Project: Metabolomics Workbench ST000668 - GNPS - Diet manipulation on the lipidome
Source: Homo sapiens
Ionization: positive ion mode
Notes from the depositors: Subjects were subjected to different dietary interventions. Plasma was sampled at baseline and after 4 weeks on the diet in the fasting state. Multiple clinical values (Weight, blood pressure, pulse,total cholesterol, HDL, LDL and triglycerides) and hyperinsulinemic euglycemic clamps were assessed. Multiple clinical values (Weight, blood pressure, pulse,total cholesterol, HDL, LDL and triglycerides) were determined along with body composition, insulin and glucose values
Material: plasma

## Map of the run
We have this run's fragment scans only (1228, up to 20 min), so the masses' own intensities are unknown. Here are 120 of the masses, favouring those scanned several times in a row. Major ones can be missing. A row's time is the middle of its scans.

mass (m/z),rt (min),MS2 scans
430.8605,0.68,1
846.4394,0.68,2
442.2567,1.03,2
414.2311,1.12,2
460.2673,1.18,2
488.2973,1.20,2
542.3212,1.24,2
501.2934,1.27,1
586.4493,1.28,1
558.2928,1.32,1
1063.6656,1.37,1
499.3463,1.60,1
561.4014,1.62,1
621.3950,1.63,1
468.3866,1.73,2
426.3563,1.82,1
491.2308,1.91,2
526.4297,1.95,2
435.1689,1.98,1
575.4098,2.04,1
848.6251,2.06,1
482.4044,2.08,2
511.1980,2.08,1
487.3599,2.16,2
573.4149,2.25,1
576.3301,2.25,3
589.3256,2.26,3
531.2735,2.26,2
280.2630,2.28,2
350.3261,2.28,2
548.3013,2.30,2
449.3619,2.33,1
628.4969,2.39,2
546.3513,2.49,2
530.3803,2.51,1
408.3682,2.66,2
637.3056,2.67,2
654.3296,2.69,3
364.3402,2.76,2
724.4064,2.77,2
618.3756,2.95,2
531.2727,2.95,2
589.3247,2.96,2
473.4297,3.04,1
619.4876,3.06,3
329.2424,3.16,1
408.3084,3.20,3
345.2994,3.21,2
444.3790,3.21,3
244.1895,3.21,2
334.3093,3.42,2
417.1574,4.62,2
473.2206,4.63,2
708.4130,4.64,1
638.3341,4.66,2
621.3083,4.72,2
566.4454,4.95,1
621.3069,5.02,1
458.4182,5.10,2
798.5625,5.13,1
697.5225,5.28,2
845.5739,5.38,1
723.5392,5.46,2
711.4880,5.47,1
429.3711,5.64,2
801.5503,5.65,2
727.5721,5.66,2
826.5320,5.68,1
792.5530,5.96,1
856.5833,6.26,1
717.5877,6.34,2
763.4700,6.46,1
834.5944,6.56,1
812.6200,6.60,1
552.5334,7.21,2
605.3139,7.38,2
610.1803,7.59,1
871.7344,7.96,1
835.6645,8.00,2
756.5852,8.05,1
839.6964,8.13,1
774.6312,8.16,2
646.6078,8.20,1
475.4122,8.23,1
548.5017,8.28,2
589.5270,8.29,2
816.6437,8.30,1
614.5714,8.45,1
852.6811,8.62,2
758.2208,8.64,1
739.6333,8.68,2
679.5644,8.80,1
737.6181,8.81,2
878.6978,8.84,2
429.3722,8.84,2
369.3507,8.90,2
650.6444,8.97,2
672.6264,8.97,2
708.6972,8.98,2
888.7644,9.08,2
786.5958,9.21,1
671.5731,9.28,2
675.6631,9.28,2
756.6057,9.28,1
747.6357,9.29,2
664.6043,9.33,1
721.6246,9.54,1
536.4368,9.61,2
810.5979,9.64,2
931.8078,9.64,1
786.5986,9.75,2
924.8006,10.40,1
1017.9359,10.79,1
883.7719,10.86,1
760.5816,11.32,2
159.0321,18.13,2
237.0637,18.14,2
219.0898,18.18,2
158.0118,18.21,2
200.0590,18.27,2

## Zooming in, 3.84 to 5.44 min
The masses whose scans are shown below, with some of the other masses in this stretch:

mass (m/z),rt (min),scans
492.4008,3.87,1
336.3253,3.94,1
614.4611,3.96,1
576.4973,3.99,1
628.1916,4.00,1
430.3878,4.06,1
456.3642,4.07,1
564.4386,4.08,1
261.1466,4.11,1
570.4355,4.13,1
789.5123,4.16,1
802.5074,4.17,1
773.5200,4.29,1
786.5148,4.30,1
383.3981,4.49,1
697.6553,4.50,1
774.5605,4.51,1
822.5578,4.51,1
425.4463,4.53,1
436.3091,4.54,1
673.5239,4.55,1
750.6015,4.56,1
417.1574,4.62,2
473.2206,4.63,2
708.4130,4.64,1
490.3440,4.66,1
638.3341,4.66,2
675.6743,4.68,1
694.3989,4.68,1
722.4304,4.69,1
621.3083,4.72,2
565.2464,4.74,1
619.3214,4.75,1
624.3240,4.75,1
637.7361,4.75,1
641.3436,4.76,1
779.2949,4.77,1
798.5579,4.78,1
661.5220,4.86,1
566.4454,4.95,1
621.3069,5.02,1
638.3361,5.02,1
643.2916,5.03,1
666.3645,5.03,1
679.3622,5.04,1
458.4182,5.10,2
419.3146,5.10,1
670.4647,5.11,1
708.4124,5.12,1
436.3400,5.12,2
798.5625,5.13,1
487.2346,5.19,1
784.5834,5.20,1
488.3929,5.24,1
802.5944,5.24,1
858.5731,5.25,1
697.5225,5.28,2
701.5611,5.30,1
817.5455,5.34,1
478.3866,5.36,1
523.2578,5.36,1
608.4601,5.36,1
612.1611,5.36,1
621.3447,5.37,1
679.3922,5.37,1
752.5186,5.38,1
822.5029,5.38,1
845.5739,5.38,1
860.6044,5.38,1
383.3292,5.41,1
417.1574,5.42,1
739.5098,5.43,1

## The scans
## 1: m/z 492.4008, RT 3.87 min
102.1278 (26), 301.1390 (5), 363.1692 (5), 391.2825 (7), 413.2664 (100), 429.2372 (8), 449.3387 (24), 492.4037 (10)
Ion formula probably C30H54NO4+. This scan alone may not settle the call. Some main peaks are unassigned, so the spectrum may be mixed.

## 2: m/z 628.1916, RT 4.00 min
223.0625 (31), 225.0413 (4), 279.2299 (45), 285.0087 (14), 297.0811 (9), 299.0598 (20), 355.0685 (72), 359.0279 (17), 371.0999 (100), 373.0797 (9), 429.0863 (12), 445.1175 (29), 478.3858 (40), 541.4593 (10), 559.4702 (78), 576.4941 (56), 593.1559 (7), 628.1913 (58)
Likely siloxane background ion. This scan alone may not settle the call. Confidence 0.93.

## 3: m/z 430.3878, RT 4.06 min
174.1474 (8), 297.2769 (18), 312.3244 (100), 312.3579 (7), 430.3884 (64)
The ion is C25H52NO4+. Confidence 0.93. Class: Fatty Acyls. This scan alone may not settle the call.
Fragment ions:
- m/z 174.1474 C9H20NO2+
- m/z 297.2769 C19H37O2+
- m/z 312.3244 C20H42NO+
- m/z 430.3884 C25H52NO4+ (precursor)

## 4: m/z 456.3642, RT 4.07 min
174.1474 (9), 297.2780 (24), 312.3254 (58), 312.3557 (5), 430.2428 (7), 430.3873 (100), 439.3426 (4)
Ion formula probably C26H50NO5+. This scan alone may not settle the call. Some main peaks are unassigned, so the spectrum may be mixed.

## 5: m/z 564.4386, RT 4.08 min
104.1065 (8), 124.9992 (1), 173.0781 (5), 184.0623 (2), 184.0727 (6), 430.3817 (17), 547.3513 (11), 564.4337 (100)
Ion C30H63NO6P+, likely [M+H]+ of C30H62NO6P; structure open. Confidence 0.83. Class: Glycerophospholipids.
Fragment ions:
- m/z 104.1065 C5H14NO+
- m/z 124.9992 C2H6O4P+
- m/z 184.0727 C5H15NO4P+
- m/z 564.4337 C30H63NO6P+ (precursor)

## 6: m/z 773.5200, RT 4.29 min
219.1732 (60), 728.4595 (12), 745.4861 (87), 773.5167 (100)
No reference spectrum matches. Formula: undetermined. Losses from the precursor: C2H4 to 745.4861, C2H7N to 728.4595.

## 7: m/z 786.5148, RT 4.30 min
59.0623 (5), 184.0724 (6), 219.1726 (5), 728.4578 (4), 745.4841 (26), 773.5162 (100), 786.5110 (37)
Ion formula probably C46H68N5O6+. Another ion of the same compound would help confirm this.

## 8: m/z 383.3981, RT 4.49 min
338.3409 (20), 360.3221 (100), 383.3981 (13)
The ion is C24H51N2O+. This scan alone may not settle the call. Some main peaks are unassigned, so the spectrum may be mixed.

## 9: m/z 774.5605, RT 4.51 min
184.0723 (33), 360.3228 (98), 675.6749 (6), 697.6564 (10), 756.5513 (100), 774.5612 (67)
A weak lead: PC 34:2;O, C42H80NO9P, [M+H]+. This scan alone may not settle the call. Confidence 0.69.
Fragment ions:
- m/z 184.0723 C5H15NO4P+
- m/z 756.5513 C42H79NO8P+ (loss of H2O)
- m/z 774.5612 C42H81NO9P+ (precursor)

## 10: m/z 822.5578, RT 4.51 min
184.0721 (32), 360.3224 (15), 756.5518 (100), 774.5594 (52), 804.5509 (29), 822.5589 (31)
Likely the lipid PC 38:6;O (C46H80NO9P, [M+H]+). Confidence 0.84.
Fragment ions:
- m/z 184.0721 C5H15NO4P+
- m/z 756.5518 C42H79NO8P+ (loss of C4H2O)
- m/z 804.5509 C46H79NO8P+ (loss of H2O)
- m/z 822.5589 C46H81NO9P+ (precursor)

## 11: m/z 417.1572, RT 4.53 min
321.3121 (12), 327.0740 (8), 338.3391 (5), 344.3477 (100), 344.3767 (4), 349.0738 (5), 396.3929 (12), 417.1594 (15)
Ion formula probably C19H31O6P2+. This scan alone may not settle the call. Some main peaks are unassigned, so the spectrum may be mixed.

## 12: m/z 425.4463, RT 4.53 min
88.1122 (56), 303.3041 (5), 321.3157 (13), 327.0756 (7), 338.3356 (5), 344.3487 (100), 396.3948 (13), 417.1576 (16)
The ion is C27H57N2O+. This scan alone may not settle the call. Some main peaks are unassigned, so the spectrum may be mixed.

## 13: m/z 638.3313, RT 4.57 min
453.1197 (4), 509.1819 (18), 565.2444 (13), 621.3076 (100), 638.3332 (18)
Ion formula probably C33H54NO7P2+. Confidence 0.59.
Fragment ions:
- m/z 453.1197 C21H27O7P2+
- m/z 509.1819 C25H35O7P2+
- m/z 565.2444 C29H43O7P2+ (loss of C4H11N)
- m/z 621.3076 C33H51O7P2+ (loss of NH3)
- m/z 638.3332 C33H54NO7P2+ (precursor)
Possible structures for C33H50O7P2 [M+NH4]+ (probability):
- 39% CC(C)(C)c1ccc(OP2OCC3(CO2)COP(=O)(Oc2ccc(C(C)(C)C)cc2C(C)(C)C)OC3)c(C(C)(C)C)c1
- 61% none of these

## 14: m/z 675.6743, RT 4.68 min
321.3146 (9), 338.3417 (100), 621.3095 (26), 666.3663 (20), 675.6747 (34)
The ion is C44H87N2O2+. Confidence 0.96.
Fragment ions:
- m/z 321.3146 C22H41O+
- m/z 338.3417 C22H44NO+
- m/z 675.6747 C44H87N2O2+ (precursor)

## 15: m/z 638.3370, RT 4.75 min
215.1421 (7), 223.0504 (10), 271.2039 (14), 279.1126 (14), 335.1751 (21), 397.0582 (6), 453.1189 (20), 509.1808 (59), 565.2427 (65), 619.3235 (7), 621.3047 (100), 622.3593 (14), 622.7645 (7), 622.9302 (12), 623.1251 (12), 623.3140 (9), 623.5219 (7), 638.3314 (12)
Ion formula probably C33H54NO7P2+.

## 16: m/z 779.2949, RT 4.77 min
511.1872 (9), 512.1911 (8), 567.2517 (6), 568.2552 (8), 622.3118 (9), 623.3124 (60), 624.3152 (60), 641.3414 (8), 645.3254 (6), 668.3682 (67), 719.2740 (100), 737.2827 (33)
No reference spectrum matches. Formula: undetermined. Losses from the precursor: C2H2O to 737.2827, C2H4O2 to 719.2740.

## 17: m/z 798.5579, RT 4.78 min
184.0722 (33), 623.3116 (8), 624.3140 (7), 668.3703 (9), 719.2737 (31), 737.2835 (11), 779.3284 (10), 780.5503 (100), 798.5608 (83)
Ion C44H81NO9P+, likely [M+H]+ of C44H80NO9P; structure open. Confidence 0.81. Class: Glycerophospholipids. This scan alone may not settle the call.
Fragment ions:
- m/z 184.0722 C5H15NO4P+
- m/z 780.5503 C44H79NO8P+ (loss of H2O)
- m/z 798.5608 C44H81NO9P+ (precursor)

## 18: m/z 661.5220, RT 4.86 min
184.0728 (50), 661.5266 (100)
Ion C36H74N2O6P+, likely [M+H]+ of C36H73N2O6P; structure open. Confidence 0.99. Class: Sphingolipids.
Fragment ions:
- m/z 184.0728 C5H15NO4P+
- m/z 661.5266 C36H74N2O6P+ (precursor)

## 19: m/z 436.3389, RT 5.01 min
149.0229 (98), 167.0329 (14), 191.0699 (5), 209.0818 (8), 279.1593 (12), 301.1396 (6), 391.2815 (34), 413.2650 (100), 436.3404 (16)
Ion C26H46NO4+, likely [M+NH4]+ of C26H42O4; structure open. This scan alone may not settle the call. Confidence 0.84.
Fragment ions:
- m/z 149.0229 C8H5O3+
- m/z 167.0329 C8H7O4+
- m/z 191.0699 C11H11O3+
- m/z 279.1593 C16H23O4+
- m/z 391.2815 C24H39O4+ (loss of C2H7N)
- m/z 436.3404 C26H46NO4+ (precursor)

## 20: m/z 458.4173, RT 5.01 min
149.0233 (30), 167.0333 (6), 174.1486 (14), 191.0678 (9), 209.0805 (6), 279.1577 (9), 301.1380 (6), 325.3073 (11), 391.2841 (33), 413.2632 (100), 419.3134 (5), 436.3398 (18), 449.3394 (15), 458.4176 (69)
The ion is C27H56NO4+. This scan alone may not settle the call. Some main peaks are unassigned, so the spectrum may be mixed.

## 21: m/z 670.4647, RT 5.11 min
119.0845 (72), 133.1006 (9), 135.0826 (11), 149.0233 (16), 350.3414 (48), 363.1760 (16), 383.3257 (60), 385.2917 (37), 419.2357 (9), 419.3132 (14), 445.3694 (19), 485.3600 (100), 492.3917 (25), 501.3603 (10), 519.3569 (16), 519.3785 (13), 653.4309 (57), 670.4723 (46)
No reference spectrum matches. Formula: undetermined. Fragments with one fitting formula: 133.1006 C10H13+, 119.0845 C9H11+.

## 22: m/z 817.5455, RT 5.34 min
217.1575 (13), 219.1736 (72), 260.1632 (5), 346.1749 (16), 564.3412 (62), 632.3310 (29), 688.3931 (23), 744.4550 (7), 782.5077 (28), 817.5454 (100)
Ion C48H73N4O7+, likely [M+NH4]+ of C48H69N3O7; structure open. Confidence 0.74. Class: Benzene and substituted derivatives.
Fragment ions:
- m/z 217.1575 C15H21O+
- m/z 219.1736 C15H23O+
- m/z 260.1632 C16H22NO2+
- m/z 346.1749 C18H24N3O4+
- m/z 564.3412 C33H46N3O5+
- m/z 632.3310 C36H46N3O7+
- m/z 688.3931 C40H54N3O7+
- m/z 744.4550 C44H62N3O7+ (loss of C4H11N)
- m/z 782.5077 C48H68N3O6+ (loss of H2O + NH3)
- m/z 817.5454 C48H73N4O7+ (precursor)
Possible structures for C48H69N3O7 [M+NH4]+ (probability):
- 12% CC(C)(C)c1cc(Cn2c(=O)n(Cc3cc(C(C)(C)C)c(O)c(C(C)(C)C)c3)c(=O)n(C(O)c3cc(C(C)(C)C)c(O)c(C(C)(C)C)c3)c2=O)cc(C(C)(C)C)c1O (in silico)
- 4% CC(C)(C)c1cc(Cn2c(=O)n(Cc3cc(C(C)(C)C)c(O)c(C(C)(C)C)c3)c(=O)n(Cc3cc(C(C)(C)C)c(O)c(C(C)(C)CO)c3)c2=O)cc(C(C)(C)C)c1O (in silico)
- 84% none of these

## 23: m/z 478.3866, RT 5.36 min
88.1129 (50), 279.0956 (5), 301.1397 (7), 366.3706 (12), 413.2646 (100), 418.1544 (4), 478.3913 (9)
Ion formula probably C29H52NO4+. This scan alone may not settle the call. Some main peaks are unassigned, so the spectrum may be mixed.

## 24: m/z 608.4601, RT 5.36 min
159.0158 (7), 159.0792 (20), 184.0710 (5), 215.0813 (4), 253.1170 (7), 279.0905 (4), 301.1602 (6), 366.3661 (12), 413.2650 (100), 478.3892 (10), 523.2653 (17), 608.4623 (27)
Ion C32H67NO7P+, likely [M+H]+ of C32H66NO7P; structure open. This scan alone may not settle the call. Confidence 0.72.
Fragment ions:
- m/z 159.0792 C11H11O+
- m/z 215.0813 C10H16O3P+
- m/z 413.2650 C19H42O7P+
- m/z 478.3892 C29H52NO4+
- m/z 608.4623 C32H67NO7P+ (precursor)

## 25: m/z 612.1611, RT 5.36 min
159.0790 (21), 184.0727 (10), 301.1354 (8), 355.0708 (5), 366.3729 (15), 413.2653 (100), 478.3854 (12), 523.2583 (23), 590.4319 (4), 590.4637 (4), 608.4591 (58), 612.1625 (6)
Likely siloxane background ion. This scan alone may not settle the call. Confidence 0.93.

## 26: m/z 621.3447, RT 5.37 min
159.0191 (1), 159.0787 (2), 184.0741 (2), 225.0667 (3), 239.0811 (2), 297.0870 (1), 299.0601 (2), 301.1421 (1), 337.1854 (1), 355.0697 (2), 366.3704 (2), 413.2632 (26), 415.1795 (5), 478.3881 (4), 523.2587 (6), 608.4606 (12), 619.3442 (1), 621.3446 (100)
Likely siloxane background ion. This scan alone may not settle the call. Confidence 0.93.

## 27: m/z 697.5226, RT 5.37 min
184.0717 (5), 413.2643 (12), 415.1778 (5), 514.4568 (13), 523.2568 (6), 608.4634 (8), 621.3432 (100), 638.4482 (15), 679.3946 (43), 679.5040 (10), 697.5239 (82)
The ion is C37H75N2NaO6P+. This scan alone may not settle the call. Some main peaks are unassigned, so the spectrum may be mixed.

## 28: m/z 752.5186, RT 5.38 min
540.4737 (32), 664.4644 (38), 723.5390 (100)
Ion formula probably C42H75NO8P+. This scan alone may not settle the call. Some main peaks are unassigned, so the spectrum may be mixed.

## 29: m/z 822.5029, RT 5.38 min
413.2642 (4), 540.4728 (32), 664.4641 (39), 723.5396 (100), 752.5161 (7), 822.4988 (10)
Elutes with scan 22, and together they fit one molecule, C48H69N3O7, as [M+NH4]+ there and [M+Na]+ here. That would make the ion C48H69N3NaO7+.

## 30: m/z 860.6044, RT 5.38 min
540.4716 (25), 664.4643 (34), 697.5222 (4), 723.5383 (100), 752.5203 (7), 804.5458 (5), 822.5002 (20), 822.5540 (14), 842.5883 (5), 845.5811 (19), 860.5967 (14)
Likely the lipid Hex2Cer 34:2;O2 (C46H85NO13, [M+H]+). Confidence 0.82.
Fragment ions:
- m/z 664.4643 C34H66NO11+
- m/z 697.5222 C40H73O9+
- m/z 723.5383 C42H75O9+
- m/z 804.5458 C42H78NO13+ (loss of C4H8)
- m/z 845.5811 C45H83NO13+•

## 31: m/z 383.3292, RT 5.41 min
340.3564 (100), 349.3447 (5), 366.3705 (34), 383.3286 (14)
Ion formula probably C27H43O+. May be an in-source fragment. Some main peaks are unassigned, so the spectrum may be mixed.

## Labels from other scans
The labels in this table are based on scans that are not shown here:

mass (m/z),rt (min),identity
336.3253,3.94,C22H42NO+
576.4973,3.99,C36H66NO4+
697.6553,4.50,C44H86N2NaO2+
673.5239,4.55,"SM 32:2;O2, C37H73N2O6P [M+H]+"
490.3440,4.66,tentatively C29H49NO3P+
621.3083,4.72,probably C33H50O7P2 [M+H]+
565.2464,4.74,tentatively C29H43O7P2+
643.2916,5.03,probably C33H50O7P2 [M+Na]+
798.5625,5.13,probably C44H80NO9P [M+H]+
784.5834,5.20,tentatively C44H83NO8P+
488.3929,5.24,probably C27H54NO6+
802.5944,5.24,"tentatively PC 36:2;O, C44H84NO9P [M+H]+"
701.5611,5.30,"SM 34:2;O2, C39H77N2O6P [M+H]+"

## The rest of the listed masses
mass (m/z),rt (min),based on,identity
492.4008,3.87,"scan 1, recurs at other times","tentatively C30H54NO4+ (the spectrum may be mixed) (perhaps background, or a peak's tail)"
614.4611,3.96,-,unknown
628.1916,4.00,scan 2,probably a siloxane background ion
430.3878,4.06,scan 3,probably C25H52NO4+
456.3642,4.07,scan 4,tentatively C26H50NO5+ (the spectrum may be mixed)
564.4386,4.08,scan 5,probably C30H62NO6P [M+H]+
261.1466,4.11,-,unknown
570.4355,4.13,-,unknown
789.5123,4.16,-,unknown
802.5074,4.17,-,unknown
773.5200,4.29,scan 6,unknown
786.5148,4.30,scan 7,tentatively C46H68N5O6+
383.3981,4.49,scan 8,probably C24H51N2O+ (the spectrum may be mixed)
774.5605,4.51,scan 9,"tentatively PC 34:2;O, C42H80NO9P [M+H]+"
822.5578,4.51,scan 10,"likely PC 38:6;O, C46H80NO9P [M+H]+"
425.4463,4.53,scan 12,probably C27H57N2O+ (the spectrum may be mixed)
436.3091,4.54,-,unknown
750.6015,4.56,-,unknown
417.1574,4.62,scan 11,tentatively C19H31O6P2+ (the spectrum may be mixed)
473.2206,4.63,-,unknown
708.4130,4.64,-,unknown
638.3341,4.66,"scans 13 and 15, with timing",probably [M+NH4]+ of the molecule that gives 621.3083 (C33H50O7P2)
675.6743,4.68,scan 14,C44H87N2O2+
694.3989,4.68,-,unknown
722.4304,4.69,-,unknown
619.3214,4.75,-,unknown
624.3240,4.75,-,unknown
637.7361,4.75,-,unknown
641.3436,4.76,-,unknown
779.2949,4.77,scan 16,unknown
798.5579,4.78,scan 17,probably C44H80NO9P [M+H]+
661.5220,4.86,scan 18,probably C36H73N2O6P [M+H]+
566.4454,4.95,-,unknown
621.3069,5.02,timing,probably [M+H]+ of the molecule that gives 643.2916 (C33H50O7P2)
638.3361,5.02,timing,probably [M+NH4]+ of the molecule that gives 643.2916 (C33H50O7P2)
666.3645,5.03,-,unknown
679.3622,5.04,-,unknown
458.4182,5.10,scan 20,probably C27H56NO4+ (the spectrum may be mixed)
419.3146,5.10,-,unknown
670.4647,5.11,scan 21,unknown
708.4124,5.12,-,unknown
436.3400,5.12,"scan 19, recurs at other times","probably C26H42O4 [M+NH4]+ (perhaps background, or a peak's tail)"
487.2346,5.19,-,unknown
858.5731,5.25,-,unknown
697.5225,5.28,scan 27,probably C37H75N2NaO6P+ (the spectrum may be mixed)
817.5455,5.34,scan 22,probably C48H69N3O7 [M+NH4]+
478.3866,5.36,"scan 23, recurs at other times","tentatively C29H52NO4+ (the spectrum may be mixed) (perhaps background, or a peak's tail)"
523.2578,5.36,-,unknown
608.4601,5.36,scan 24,probably C32H66NO7P [M+H]+
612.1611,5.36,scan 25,probably a siloxane background ion
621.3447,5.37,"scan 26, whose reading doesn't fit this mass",unknown
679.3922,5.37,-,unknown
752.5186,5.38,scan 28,tentatively C42H75NO8P+ (the spectrum may be mixed)
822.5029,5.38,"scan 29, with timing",probably [M+Na]+ of the molecule that gives 817.5455 (C48H69N3O7)
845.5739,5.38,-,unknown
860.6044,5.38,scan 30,"likely Hex2Cer 34:2;O2, C46H85NO13 [M+H]+"
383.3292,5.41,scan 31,tentatively C27H43O+ (the spectrum may be mixed)
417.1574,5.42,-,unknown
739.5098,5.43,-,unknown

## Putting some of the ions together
- At 4.72 min, 2 masses probably come from one molecule, C33H50O7P2: 621.3083 [M+H]+ and 638.3341 [M+NH4]+.
- At 5.03 min, 3 masses probably come from one molecule, C33H50O7P2: 643.2916 [M+Na]+, 621.3069 [M+H]+ and 638.3361 [M+NH4]+.
- At 5.34 min, 2 masses probably come from one molecule, C48H69N3O7: 817.5455 [M+NH4]+ and 822.5029 [M+Na]+.